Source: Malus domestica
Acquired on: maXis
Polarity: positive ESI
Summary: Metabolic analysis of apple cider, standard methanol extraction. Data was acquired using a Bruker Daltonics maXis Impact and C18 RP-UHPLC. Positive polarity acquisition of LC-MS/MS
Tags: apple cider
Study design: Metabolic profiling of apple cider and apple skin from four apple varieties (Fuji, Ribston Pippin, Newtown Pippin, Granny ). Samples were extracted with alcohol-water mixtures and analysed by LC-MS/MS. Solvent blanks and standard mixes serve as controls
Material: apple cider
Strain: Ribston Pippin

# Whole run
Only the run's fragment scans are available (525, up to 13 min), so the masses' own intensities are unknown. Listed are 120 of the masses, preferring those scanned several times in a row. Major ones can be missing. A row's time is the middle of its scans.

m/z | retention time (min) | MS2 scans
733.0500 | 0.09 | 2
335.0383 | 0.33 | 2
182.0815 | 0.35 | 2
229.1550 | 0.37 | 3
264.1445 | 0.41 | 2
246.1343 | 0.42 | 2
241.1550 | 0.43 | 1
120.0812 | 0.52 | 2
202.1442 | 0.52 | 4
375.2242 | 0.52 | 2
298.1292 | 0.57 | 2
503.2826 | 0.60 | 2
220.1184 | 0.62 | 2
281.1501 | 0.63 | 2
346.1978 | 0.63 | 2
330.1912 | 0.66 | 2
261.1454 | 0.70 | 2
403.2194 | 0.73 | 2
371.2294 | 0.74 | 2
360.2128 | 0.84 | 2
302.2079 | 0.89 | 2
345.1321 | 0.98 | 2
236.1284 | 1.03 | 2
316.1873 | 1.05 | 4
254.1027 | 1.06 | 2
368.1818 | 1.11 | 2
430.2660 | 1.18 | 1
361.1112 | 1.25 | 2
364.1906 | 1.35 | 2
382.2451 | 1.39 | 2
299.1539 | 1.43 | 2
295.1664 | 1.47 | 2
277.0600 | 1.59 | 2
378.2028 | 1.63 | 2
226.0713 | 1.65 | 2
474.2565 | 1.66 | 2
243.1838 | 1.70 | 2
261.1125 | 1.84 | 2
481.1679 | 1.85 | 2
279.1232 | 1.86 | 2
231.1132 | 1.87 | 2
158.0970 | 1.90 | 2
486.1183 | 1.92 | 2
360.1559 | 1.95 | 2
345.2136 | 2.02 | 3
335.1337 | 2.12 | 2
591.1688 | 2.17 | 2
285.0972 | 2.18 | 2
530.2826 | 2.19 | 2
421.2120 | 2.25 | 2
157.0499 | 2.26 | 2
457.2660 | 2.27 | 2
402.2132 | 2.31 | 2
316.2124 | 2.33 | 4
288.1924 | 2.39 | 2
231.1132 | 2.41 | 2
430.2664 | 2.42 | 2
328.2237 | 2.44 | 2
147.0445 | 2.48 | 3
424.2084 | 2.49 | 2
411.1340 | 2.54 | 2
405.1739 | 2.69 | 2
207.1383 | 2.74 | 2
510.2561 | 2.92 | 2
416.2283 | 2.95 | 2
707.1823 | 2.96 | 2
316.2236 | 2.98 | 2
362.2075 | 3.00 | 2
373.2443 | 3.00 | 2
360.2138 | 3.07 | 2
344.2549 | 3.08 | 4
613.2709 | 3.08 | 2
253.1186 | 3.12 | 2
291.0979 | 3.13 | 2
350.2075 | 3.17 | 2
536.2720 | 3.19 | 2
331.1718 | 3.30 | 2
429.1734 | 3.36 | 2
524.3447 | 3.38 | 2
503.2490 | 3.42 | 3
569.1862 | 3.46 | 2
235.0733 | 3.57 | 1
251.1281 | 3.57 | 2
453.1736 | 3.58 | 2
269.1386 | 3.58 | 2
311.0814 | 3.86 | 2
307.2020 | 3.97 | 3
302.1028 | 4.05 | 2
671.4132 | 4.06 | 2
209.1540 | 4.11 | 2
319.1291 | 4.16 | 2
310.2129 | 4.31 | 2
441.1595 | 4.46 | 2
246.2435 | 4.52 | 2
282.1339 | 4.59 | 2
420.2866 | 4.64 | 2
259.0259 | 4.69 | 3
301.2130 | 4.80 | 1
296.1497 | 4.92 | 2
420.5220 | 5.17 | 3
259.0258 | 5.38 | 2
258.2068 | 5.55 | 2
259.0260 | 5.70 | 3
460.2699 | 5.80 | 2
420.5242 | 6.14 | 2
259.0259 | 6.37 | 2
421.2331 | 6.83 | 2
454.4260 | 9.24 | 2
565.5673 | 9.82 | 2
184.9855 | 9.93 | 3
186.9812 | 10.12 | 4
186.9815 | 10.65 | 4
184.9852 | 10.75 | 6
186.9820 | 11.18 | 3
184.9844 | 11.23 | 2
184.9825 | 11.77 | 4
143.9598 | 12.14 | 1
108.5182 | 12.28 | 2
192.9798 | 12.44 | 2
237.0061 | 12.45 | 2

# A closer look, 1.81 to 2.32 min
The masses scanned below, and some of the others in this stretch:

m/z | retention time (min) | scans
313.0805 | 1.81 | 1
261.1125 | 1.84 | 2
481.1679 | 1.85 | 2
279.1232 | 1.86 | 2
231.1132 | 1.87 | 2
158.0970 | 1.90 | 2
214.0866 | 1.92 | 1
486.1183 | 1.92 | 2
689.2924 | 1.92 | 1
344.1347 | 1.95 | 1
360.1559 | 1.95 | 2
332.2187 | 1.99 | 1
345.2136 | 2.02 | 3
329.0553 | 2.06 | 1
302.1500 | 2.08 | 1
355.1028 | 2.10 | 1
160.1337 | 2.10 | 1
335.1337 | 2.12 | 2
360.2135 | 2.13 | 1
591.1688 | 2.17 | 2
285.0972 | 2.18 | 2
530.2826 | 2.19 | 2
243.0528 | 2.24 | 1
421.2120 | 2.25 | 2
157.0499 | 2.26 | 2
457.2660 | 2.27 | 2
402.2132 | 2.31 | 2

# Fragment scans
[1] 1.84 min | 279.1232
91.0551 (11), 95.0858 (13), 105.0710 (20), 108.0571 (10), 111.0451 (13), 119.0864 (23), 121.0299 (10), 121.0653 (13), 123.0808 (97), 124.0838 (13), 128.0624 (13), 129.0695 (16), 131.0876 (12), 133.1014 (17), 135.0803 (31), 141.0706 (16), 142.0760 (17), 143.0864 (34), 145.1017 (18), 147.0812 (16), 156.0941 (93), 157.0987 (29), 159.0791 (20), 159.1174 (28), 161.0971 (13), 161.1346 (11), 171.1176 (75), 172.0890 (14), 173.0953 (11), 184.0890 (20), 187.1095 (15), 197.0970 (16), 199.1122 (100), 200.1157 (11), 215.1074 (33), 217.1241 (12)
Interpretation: Ion C15H19O5+, likely [M+H]+ of C15H18O5; structure open.
Peak formulas, by exact mass: 91.0551: C7H7+ | 95.0858: C7H11+ | 105.0710: C8H9+ | 108.0571: C7H8O+• | 111.0451: C6H7O2+ | 119.0864: C9H11+ | 121.0653: C8H9O+ | 123.0808: C8H11O+ | 128.0624: C10H8+• | 129.0695: C10H9+ | 133.1014: C10H13+ | 135.0803: C9H11O+ | 141.0706: C11H9+ | 143.0864: C11H11+ | 145.1017: C11H13+ | 147.0812: C10H11O+ | 156.0941: C12H12+• | 159.1174: C12H15+ | 161.0971: C11H13O+ | 171.1176: C13H15+ | 172.0890: C12H12O+• | 184.0890: C13H12O+• | 197.0970: C14H13O+ | 199.1122: C14H15O+ (CH4O4 lost) | 215.1074: C14H15O2+ (CH2O2 + H2O lost)

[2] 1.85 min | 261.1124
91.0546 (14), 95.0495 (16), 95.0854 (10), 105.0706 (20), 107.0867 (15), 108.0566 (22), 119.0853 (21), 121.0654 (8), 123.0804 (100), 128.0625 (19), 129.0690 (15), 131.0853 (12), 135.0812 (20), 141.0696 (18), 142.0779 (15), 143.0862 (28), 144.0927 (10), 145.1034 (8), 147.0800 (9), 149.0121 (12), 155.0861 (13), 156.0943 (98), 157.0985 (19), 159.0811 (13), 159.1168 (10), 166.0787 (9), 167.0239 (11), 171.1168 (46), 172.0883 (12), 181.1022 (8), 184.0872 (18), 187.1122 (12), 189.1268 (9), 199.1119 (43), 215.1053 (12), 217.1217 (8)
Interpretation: Elutes with scan 1, and the two masses fit one molecule, C15H18O5, as [M+H]+ there and [M+H-H2O]+ here. So this ion is probably C15H17O4+.
Peak formulas, by exact mass: 91.0546: C7H7+ | 95.0495: C6H7O+ | 95.0854: C7H11+ | 105.0706: C8H9+ | 107.0867: C8H11+ | 108.0566: C7H8O+• | 119.0853: C9H11+ | 121.0654: C8H9O+ | 123.0804: C8H11O+ | 128.0625: C10H8+• | 131.0853: C10H11+ | 135.0812: C9H11O+ | 141.0696: C11H9+ | 142.0779: C11H10+• | 143.0862: C11H11+ | 147.0800: C10H11O+ | 155.0861: C12H11+ | 156.0943: C12H12+• | 159.0811: C11H11O+ | 159.1168: C12H15+ | 171.1168: C13H15+ (C2H2O4 lost) | 172.0883: C12H12O+• | 181.1022: C14H13+ (CH4O4 lost) | 187.1122: C13H15O+ (C2H2O3 lost) | 199.1119: C14H15O+ (CH2O3 lost)

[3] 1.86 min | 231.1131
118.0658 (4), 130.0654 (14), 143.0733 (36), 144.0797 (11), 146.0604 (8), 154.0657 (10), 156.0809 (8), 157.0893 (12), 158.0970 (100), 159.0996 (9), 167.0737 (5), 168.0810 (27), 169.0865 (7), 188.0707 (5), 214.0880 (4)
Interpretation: Tetrahydroharman-3-carboxylic acid, C13H14N2O2, [M+H]+, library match (level 2). SMILES CC1NC(C(=O)O)Cc2c1[nH]c1ccccc21. Class: Alkaloids and derivatives / Harmala alkaloids.
Peak formulas, by exact mass: 118.0658: C8H8N+ | 130.0654: C9H8N+ indolylmethyl (quinolinium) | 143.0733: C10H9N+• | 146.0604: C9H8NO+ (C4H7NO lost) | 154.0657: C11H8N+ (C2H7NO2 lost) | 156.0809: C11H10N+ (C2H5NO2 lost) | 157.0893: C11H11N+• | 158.0970: C11H12N+ (C2H3NO2 lost) | 168.0810: C12H10N+ (CH5NO2 lost) | 188.0707: C11H10NO2+ (C2H5N lost) | 214.0880: C13H12NO2+ (NH3 lost)

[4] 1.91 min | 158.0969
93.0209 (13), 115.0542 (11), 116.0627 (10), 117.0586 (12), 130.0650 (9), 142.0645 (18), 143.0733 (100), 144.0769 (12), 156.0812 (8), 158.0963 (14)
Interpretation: Composition C11H12N+; not identified further. May be an in-source fragment.
Peak formulas, by exact mass: 115.0542: C9H7+ (C2H5N lost) | 117.0586: C8H7N+• | 130.0650: C9H8N+ (C2H4 lost) | 143.0733: C10H9N+• | 158.0963: precursor

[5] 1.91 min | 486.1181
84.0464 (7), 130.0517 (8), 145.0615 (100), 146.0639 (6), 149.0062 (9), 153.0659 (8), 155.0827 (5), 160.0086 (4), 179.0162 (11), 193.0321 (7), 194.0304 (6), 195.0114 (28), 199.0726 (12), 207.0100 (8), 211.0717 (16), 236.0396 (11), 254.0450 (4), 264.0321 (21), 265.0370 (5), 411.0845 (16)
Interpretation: Ion C19H24N3O10S+, likely [M+H]+ of C19H23N3O10S; structure open. Class: Carboxylic acids and derivatives.
Peak formulas, by exact mass: 145.0615: C5H9N2O3+ | 149.0062: C8H5OS+ | 153.0659: C7H9N2O2+ | 155.0827: C7H11N2O2+ | 179.0162: C9H7O2S+ | 193.0321: C10H9O2S+ | 194.0304: C5H8NO7+ | 195.0114: C9H7O3S+ | 199.0726: C8H11N2O4+ | 211.0717: C9H11N2O4+

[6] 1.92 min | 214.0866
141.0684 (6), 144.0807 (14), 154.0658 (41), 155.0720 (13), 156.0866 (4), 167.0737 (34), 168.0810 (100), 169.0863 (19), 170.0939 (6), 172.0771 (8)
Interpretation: Comes out with scan 3, and together they fit one molecule, C13H14N2O2, as [M+H]+ there and [M+H-NH3]+ here. The ion is then C13H12NO2+.
Peak formulas, by exact mass: 144.0807: C10H10N+ (C3H2O2 lost) | 154.0658: C11H8N+ (C2H4O2 lost) | 167.0737: C12H9N+• | 168.0810: C12H10N+ (CH2O2 lost) | 172.0771: C11H10NO+ (C2H2O lost)
Possible structures for C13H11NO2 [M+H]+ (probability): 5-(1H-indol-3-yl)penta-2,4-dienoic acid, O=C(O)C=CC=Cc1c[nH]c2ccccc12 (0.07) | 2-(3H-pyrrolo[1,2-a]indol-3-yl)acetic acid, O=C(O)CC1C=Cn2c1cc1ccccc12 (0.05) | none of these (0.88)

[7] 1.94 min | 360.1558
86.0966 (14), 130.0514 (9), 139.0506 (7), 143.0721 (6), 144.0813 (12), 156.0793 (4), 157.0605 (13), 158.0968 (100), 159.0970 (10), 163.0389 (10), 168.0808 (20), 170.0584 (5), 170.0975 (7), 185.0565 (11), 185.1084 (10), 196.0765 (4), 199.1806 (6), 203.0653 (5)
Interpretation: Ion C18H22N3O5+, likely [M+H]+ of C18H21N3O5; structure open.
Peak formulas, by exact mass: 86.0966: C5H12N+ | 139.0506: C6H7N2O2+ | 144.0813: C10H10N+ | 157.0605: C6H9N2O3+ | 158.0968: C11H12N+ | 163.0389: C9H7O3+ | 168.0808: C12H10N+ | 170.0975: C12H12N+ | 185.0565: C7H9N2O4+ | 185.1084: C12H13N2+ | 196.0765: C13H10NO+
Possible structures for C18H21N3O5 [M+H]+ (probability): CC1NC(C(=O)NC(CCC(=O)O)C(=O)O)Cc2c1[nH]c1ccccc21 (in silico) (0.22) | none of these (0.78)

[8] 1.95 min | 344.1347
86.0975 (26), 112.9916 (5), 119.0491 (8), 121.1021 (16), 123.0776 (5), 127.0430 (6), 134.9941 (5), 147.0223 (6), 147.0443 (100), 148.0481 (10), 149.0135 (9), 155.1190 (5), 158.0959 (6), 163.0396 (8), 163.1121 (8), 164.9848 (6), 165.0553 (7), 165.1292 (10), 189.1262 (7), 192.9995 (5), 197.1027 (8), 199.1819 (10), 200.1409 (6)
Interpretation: Composition C15H22NO8+; not identified further. Class: Cinnamic acids and derivatives.
Peak formulas, by exact mass: 119.0491: C8H7O+ | 121.1021: C9H13+ | 147.0443: C9H7O2+ | 163.0396: C9H7O3+ | 163.1121: C11H15O+ | 165.0553: C9H9O3+ | 192.9995: C5H5O8+ | 197.1027: C7H17O6+

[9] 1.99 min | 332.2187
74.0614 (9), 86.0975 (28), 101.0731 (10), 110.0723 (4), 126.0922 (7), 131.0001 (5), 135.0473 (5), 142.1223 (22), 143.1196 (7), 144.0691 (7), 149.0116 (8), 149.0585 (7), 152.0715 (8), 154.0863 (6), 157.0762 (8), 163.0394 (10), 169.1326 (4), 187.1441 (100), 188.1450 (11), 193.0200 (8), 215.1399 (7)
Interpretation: Ion C15H30N3O5+, likely [M+H]+ of C15H29N3O5; structure open.
Peak formulas, by exact mass: 86.0975: C5H12N+ | 110.0723: C5H8N3+ | 126.0922: C7H12NO+ | 142.1223: C8H16NO+ | 152.0715: C8H10NO2+ | 154.0863: C8H12NO2+ | 157.0762: C10H9N2+ | 163.0394: C9H7O3+ | 187.1441: C9H19N2O2+ | 215.1399: C10H19N2O3+
Possible structures for C15H29N3O5 [M+H]+ (probability): Thr-Ile-Val, CCC(C)C(NC(=O)C(N)C(C)O)C(=O)NC(C(=O)O)C(C)C (0.15) | Thr-Leu-Val, CC(C)CC(NC(=O)C(N)C(C)O)C(=O)NC(C(=O)O)C(C)C (0.03) | none of these (0.82)

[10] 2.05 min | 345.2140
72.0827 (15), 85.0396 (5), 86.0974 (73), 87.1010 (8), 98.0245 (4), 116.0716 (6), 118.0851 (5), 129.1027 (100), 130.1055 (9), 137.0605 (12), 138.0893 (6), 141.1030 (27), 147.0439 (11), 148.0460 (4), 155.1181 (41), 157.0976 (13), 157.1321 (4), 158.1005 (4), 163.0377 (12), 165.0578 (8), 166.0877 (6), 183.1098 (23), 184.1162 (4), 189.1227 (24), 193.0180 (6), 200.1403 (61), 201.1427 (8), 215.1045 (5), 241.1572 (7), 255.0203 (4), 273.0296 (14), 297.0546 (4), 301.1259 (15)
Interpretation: Ion C15H29N4O5+, likely [M+H]+ of C15H28N4O5; structure open.
Peak formulas, by exact mass: 85.0396: C3H5N2O+ | 86.0974: C5H12N+ | 98.0245: C4H4NO2+ | 116.0716: C5H10NO2+ | 129.1027: C6H13N2O+ | 137.0605: C8H9O2+ | 141.1030: C7H13N2O+ | 147.0439: C9H7O2+ | 155.1181: C8H15N2O+ | 157.0976: C7H13N2O2+ | 163.0377: C7H5N3O2+• | 166.0877: C9H12NO2+ | 183.1098: C4H15N4O4+ | 200.1403: C9H18N3O2+

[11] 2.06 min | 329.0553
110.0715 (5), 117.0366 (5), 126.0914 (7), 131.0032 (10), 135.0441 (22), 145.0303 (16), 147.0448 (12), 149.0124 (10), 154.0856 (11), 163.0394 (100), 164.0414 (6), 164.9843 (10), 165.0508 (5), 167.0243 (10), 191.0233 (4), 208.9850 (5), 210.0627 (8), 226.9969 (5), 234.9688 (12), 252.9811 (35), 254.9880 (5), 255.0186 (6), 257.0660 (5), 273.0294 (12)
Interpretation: Low-mass fragments fit 126.0914 C7H12NO+, 110.0715 C5H8N3+. Candidate ion formulas, none certain: C11H13N4O6S+ 0.15.

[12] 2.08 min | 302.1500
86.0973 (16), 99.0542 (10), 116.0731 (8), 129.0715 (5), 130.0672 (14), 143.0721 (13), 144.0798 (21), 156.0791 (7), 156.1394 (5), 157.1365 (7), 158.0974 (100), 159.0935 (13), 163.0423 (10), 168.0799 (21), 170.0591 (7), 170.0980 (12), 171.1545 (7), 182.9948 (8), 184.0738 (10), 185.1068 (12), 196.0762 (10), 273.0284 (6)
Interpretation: Low-mass fragments fit 158.0974 C11H12N+, 156.1394 C9H18NO+, 86.0973 C5H12N+. Candidate ion formulas, none certain: C16H20N3O3+ 0.15.

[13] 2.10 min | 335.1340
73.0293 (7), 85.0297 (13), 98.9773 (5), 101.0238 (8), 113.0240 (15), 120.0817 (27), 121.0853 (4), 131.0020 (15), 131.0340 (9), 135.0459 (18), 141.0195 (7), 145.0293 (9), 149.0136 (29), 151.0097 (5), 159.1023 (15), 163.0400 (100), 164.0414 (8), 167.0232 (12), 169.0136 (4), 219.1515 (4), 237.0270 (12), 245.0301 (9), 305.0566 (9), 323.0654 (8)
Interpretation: Precursor loses C6H8O6 to 159.1023. Low-mass fragments fit 159.1023 C8H15O3+, 120.0817 C8H10N+, 113.0240 C5H5O3+, 101.0238 C4H5O3+, 73.0293 C3H5O2+. Commonly read as 120.0817 (phenylalanine immonium), though other structures fit.

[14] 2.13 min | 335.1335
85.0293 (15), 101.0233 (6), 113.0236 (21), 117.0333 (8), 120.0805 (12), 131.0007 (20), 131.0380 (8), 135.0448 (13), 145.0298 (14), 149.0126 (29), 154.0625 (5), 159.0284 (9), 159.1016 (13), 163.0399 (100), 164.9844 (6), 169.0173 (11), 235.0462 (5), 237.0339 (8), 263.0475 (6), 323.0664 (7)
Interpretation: Precursor loses C6H8O6 to 159.1016. Low-mass fragments fit 113.0236 C5H5O3+, 101.0233 C4H5O3+, 85.0293 C4H5O2+.

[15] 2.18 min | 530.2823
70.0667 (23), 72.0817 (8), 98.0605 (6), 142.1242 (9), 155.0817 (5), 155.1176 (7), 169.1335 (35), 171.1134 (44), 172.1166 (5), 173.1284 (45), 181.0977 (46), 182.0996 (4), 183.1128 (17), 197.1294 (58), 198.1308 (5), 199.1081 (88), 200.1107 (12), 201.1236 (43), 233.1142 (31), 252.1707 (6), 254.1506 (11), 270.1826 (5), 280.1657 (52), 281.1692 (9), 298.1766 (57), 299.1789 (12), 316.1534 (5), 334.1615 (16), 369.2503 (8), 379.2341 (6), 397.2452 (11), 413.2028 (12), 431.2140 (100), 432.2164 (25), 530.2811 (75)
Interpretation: Ion C23H40N5O9+, likely [M+H]+ of C23H39N5O9; structure open. Class: Polypeptides.
Peak formulas, by exact mass: 72.0817: C4H10N+ | 98.0605: C5H8NO+ | 155.0817: C7H11N2O2+ | 155.1176: C8H15N2O+ | 169.1335: C9H17N2O+ | 171.1134: C8H15N2O2+ | 173.1284: C8H17N2O2+ | 181.0977: C9H13N2O2+ | 183.1128: C9H15N2O2+ | 197.1294: C10H17N2O2+ | 199.1081: C9H15N2O3+ | 201.1236: C9H17N2O3+ | 233.1142: C9H17N2O5+ | 252.1707: C13H22N3O2+ | 254.1506: C12H20N3O3+ | 270.1826: C13H24N3O3+ | 280.1657: C14H22N3O3+ | 298.1766: C14H24N3O4+ | 334.1615: C13H24N3O7+ | 431.2140: C18H31N4O8+ (C5H9NO lost) | 530.2811: precursor
Possible structures for C23H39N5O9 [M+H]+ (probability): CC(C)C(N)C(=O)N1CCCC1C(=O)NC(C(=O)NC(C(=O)NC(CC(=O)O)C(=O)O)C(C)C)C(C)O (in silico) (0.19) | none of these (0.81)

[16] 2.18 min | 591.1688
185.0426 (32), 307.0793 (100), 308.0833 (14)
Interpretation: Composition C26H32NaO14+; not identified further.
Peak formulas, by exact mass: 185.0426: C6H10NaO5+ | 307.0793: C13H16NaO7+

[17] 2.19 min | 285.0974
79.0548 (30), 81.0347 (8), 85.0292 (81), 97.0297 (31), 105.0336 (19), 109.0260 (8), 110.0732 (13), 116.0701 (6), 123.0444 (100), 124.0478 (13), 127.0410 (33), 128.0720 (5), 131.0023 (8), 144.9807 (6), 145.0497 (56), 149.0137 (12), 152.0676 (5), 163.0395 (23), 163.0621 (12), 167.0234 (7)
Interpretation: Likely Benzoyl-beta-D-glucoside, O=C(OC1OC(CO)C(O)C(O)C1O)c1ccccc1 or a close isomer (C13H16O7, [M+H]+). Class: Organooxygen compounds.
Peak formulas, by exact mass: 79.0548: C6H7+ | 81.0347: C5H5O+ | 85.0292: C4H5O2+ | 97.0297: C5H5O2+ | 105.0336: C7H5O+ | 123.0444: C7H7O2+ | 145.0497: C6H9O4+ | 163.0395: C9H7O3+

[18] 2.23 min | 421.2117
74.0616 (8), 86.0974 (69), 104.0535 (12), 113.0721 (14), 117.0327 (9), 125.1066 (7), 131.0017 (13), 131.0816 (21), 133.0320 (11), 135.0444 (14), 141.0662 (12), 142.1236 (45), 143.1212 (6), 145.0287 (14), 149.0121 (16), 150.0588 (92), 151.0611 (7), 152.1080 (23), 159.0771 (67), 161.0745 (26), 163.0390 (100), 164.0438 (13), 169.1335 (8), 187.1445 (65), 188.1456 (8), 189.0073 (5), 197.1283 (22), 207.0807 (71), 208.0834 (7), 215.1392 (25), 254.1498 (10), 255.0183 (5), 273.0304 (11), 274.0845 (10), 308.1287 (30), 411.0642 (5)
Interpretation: Ion C17H33N4O6S+, likely [M+H]+ of C17H32N4O6S; structure open. Class: Polypeptides.
Peak formulas, by exact mass: 86.0974: C5H12N+ | 104.0535: C4H10NS+ | 113.0721: C5H9N2O+ | 131.0816: C5H11N2O2+ | 133.0320: C5H9O2S+ | 135.0444: C8H7O2+ | 141.0662: C6H9N2O2+ | 142.1236: C8H16NO+ | 145.0287: C9H5O2+ | 150.0588: C5H12NO2S+ | 152.1080: C9H14NO+ | 159.0771: C6H11N2O3+ | 161.0745: C6H13N2OS+ | 163.0390: C9H7O3+ | 169.1335: C9H17N2O+ | 187.1445: C9H19N2O2+ | 197.1283: C10H17N2O2+ | 215.1392: C10H19N2O3+ | 308.1287: C11H22N3O5S+
Possible structures for C17H32N4O6S [M+H]+ (probability): CSCCC(NC(=O)CNC(=O)C(NC(=O)C(N)CC(C)C)C(C)O)C(=O)O (in silico) (0.06) | CCC(C)C(N)C(=O)NC(C(=O)NCC(=O)NC(CCSC)C(=O)O)C(C)O (in silico) (0.04) | none of these (0.90)

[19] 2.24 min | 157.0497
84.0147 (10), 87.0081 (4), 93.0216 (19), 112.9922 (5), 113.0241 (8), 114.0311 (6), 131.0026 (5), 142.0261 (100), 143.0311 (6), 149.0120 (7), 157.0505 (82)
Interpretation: Ion C7H9O4+, likely [M+H]+ of C7H8O4; structure open. Class: Pyrans.
Peak formulas, by exact mass: 87.0081: C3H3O3+ (C4H6O lost) | 113.0241: C5H5O3+ (C2H4O lost) | 142.0261: C6H6O4+• | 157.0505: precursor
Possible structures for C7H8O4 [M+H]+ (probability): 2,3-dimethoxypyran-4-one, COc1occc(=O)c1OC (0.17) | 5-hydroxy-3-methoxy-2-methylpyran-4-one, COc1c(C)occ(O)c1=O (in silico) (0.04) | none of these (0.79)

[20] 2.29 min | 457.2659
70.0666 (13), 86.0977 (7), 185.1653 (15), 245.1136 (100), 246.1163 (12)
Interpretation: Composition C21H37N4O7+; not identified further. Class: Polypeptides.
Peak formulas, by exact mass: 86.0977: C5H12N+ | 185.1653: C10H21N2O+ | 245.1136: C10H17N2O5+

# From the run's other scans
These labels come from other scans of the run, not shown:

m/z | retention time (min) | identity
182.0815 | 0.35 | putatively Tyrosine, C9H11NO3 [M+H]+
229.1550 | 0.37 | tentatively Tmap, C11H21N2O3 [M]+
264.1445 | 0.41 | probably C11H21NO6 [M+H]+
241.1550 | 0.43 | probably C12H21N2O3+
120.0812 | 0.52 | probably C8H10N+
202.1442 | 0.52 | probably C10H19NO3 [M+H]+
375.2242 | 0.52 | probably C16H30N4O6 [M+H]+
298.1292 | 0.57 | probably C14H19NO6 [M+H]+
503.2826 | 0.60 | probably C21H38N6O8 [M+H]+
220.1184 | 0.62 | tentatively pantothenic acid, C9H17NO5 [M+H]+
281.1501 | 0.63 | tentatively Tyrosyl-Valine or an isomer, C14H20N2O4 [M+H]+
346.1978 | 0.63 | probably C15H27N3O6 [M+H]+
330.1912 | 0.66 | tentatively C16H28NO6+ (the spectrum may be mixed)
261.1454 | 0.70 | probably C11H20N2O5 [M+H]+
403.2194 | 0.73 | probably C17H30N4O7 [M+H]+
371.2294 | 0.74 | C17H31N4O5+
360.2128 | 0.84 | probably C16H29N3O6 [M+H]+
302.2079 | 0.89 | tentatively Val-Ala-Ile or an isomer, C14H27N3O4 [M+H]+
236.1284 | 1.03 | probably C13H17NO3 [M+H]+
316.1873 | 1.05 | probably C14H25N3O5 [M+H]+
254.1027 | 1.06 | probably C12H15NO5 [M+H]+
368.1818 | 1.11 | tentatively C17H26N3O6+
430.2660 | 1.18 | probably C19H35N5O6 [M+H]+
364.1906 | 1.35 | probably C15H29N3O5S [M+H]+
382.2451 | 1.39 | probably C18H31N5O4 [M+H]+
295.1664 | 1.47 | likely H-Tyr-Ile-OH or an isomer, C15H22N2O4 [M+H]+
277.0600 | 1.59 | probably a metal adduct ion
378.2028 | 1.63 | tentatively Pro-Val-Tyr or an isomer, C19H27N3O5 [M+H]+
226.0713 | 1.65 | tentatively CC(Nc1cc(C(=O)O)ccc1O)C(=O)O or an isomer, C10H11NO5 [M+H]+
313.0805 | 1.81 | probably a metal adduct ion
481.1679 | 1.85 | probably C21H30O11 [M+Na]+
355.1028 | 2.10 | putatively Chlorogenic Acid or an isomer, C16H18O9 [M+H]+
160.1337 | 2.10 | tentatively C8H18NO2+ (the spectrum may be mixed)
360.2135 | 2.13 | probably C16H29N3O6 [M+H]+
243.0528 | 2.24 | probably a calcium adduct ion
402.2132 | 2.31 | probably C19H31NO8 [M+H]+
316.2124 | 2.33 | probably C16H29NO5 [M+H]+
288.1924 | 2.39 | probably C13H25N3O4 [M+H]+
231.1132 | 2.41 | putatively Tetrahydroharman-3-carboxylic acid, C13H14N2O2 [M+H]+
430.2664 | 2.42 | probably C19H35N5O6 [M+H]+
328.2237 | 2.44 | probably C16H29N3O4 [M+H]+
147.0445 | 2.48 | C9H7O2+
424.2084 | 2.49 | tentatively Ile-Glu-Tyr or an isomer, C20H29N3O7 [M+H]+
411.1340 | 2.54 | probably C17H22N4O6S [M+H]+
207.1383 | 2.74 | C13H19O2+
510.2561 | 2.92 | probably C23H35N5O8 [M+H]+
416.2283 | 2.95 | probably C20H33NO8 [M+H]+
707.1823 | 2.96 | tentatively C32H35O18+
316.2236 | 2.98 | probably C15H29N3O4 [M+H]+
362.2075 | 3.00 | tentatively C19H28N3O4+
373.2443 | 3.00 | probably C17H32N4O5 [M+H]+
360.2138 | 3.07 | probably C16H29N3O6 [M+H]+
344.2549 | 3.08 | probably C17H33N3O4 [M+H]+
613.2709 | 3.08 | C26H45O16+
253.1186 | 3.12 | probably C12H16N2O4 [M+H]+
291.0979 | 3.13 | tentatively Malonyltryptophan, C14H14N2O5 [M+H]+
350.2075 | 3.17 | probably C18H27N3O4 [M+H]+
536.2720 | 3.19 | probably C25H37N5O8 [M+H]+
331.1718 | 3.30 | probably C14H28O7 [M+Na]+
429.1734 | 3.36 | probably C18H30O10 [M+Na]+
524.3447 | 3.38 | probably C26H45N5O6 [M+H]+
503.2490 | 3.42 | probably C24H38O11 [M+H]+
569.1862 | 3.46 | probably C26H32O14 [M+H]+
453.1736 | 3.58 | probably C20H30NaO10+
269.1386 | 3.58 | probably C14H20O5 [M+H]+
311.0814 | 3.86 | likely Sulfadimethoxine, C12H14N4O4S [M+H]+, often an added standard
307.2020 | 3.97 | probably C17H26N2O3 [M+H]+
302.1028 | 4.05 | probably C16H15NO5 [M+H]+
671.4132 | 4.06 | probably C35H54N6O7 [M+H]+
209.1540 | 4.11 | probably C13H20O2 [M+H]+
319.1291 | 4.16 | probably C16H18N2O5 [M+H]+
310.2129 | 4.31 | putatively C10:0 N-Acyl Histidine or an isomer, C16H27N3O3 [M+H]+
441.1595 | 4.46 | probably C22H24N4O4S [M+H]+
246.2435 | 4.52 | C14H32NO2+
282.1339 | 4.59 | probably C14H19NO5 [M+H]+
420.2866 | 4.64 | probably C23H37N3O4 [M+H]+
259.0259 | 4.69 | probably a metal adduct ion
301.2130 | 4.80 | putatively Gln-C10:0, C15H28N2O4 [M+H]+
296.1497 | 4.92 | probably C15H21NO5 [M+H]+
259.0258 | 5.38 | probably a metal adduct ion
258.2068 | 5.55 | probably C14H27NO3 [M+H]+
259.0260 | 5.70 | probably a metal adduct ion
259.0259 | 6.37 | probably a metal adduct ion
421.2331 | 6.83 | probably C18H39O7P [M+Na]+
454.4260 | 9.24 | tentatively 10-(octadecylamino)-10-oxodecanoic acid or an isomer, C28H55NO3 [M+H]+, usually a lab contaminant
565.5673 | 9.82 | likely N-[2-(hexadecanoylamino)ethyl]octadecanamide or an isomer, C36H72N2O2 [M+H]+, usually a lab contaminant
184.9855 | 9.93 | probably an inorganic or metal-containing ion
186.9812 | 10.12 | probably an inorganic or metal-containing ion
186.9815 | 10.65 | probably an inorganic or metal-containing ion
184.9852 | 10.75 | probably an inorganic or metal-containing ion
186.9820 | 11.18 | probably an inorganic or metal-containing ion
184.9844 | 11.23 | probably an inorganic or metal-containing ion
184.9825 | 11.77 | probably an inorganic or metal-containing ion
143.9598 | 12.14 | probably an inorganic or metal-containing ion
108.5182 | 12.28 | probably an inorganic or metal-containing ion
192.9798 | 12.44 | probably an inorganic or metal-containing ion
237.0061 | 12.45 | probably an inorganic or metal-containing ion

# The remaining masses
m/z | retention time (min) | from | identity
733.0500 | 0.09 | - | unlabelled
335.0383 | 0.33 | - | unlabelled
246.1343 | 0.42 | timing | probably [M+H-H2O]+ of the molecule that gives 264.1445 (C11H21NO6)
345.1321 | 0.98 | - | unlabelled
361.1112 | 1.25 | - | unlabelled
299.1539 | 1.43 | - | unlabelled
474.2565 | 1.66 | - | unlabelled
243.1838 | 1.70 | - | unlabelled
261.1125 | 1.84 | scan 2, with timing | probably [M+H-H2O]+ of the molecule that gives 279.1232 (C15H18O5)
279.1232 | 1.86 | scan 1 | probably C15H18O5 [M+H]+
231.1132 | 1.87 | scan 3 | putatively Tetrahydroharman-3-carboxylic acid, C13H14N2O2 [M+H]+
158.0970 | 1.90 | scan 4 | C11H12N+
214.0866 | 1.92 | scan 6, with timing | probably [M+H-NH3]+ of the molecule that gives 231.1132 (putatively Tetrahydroharman-3-carboxylic acid)
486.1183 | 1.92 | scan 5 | probably C19H23N3O10S [M+H]+
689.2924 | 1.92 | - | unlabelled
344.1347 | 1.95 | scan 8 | C15H22NO8+
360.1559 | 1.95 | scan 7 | probably C18H21N3O5 [M+H]+
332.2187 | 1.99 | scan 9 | probably C15H29N3O5 [M+H]+
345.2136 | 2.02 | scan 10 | probably C15H28N4O5 [M+H]+
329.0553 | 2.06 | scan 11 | unlabelled
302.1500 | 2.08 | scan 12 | unlabelled
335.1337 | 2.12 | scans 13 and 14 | unlabelled
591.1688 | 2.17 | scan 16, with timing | probably [2M+Na]+ of the molecule that gives 285.0972 (likely Benzoyl-beta-D-glucoside or an isomer)
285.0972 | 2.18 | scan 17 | likely Benzoyl-beta-D-glucoside or an isomer, C13H16O7 [M+H]+
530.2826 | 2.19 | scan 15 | probably C23H39N5O9 [M+H]+
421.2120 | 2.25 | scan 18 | probably C17H32N4O6S [M+H]+
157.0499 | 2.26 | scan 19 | probably C7H8O4 [M+H]+
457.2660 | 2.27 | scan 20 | C21H37N4O7+
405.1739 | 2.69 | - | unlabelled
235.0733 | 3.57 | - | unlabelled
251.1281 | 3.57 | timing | probably [M+H-H2O]+ of the molecule that gives 269.1386 (C14H20O5)
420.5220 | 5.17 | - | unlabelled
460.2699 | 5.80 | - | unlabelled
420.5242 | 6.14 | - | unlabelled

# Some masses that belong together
- At 0.41 min, 2 masses probably come from one molecule, C11H21NO6: 264.1445 [M+H]+ and 246.1343 [M+H-H2O]+.
- At 1.86 min, 2 masses probably come from one molecule, C15H18O5: 279.1232 [M+H]+ and 261.1125 [M+H-H2O]+.
- At 1.87 min, 2 masses probably come from one molecule, putatively Tetrahydroharman-3-carboxylic acid (C13H14N2O2): 231.1132 [M+H]+ and 214.0866 [M+H-NH3]+.
- At 2.18 min, 2 masses probably come from one molecule, likely Benzoyl-beta-D-glucoside or an isomer (C13H16O7): 285.0972 [M+H]+ and 591.1688 [2M+Na]+.
- At 3.58 min, 2 masses probably come from one molecule, C14H20O5: 269.1386 [M+H]+ and 251.1281 [M+H-H2O]+.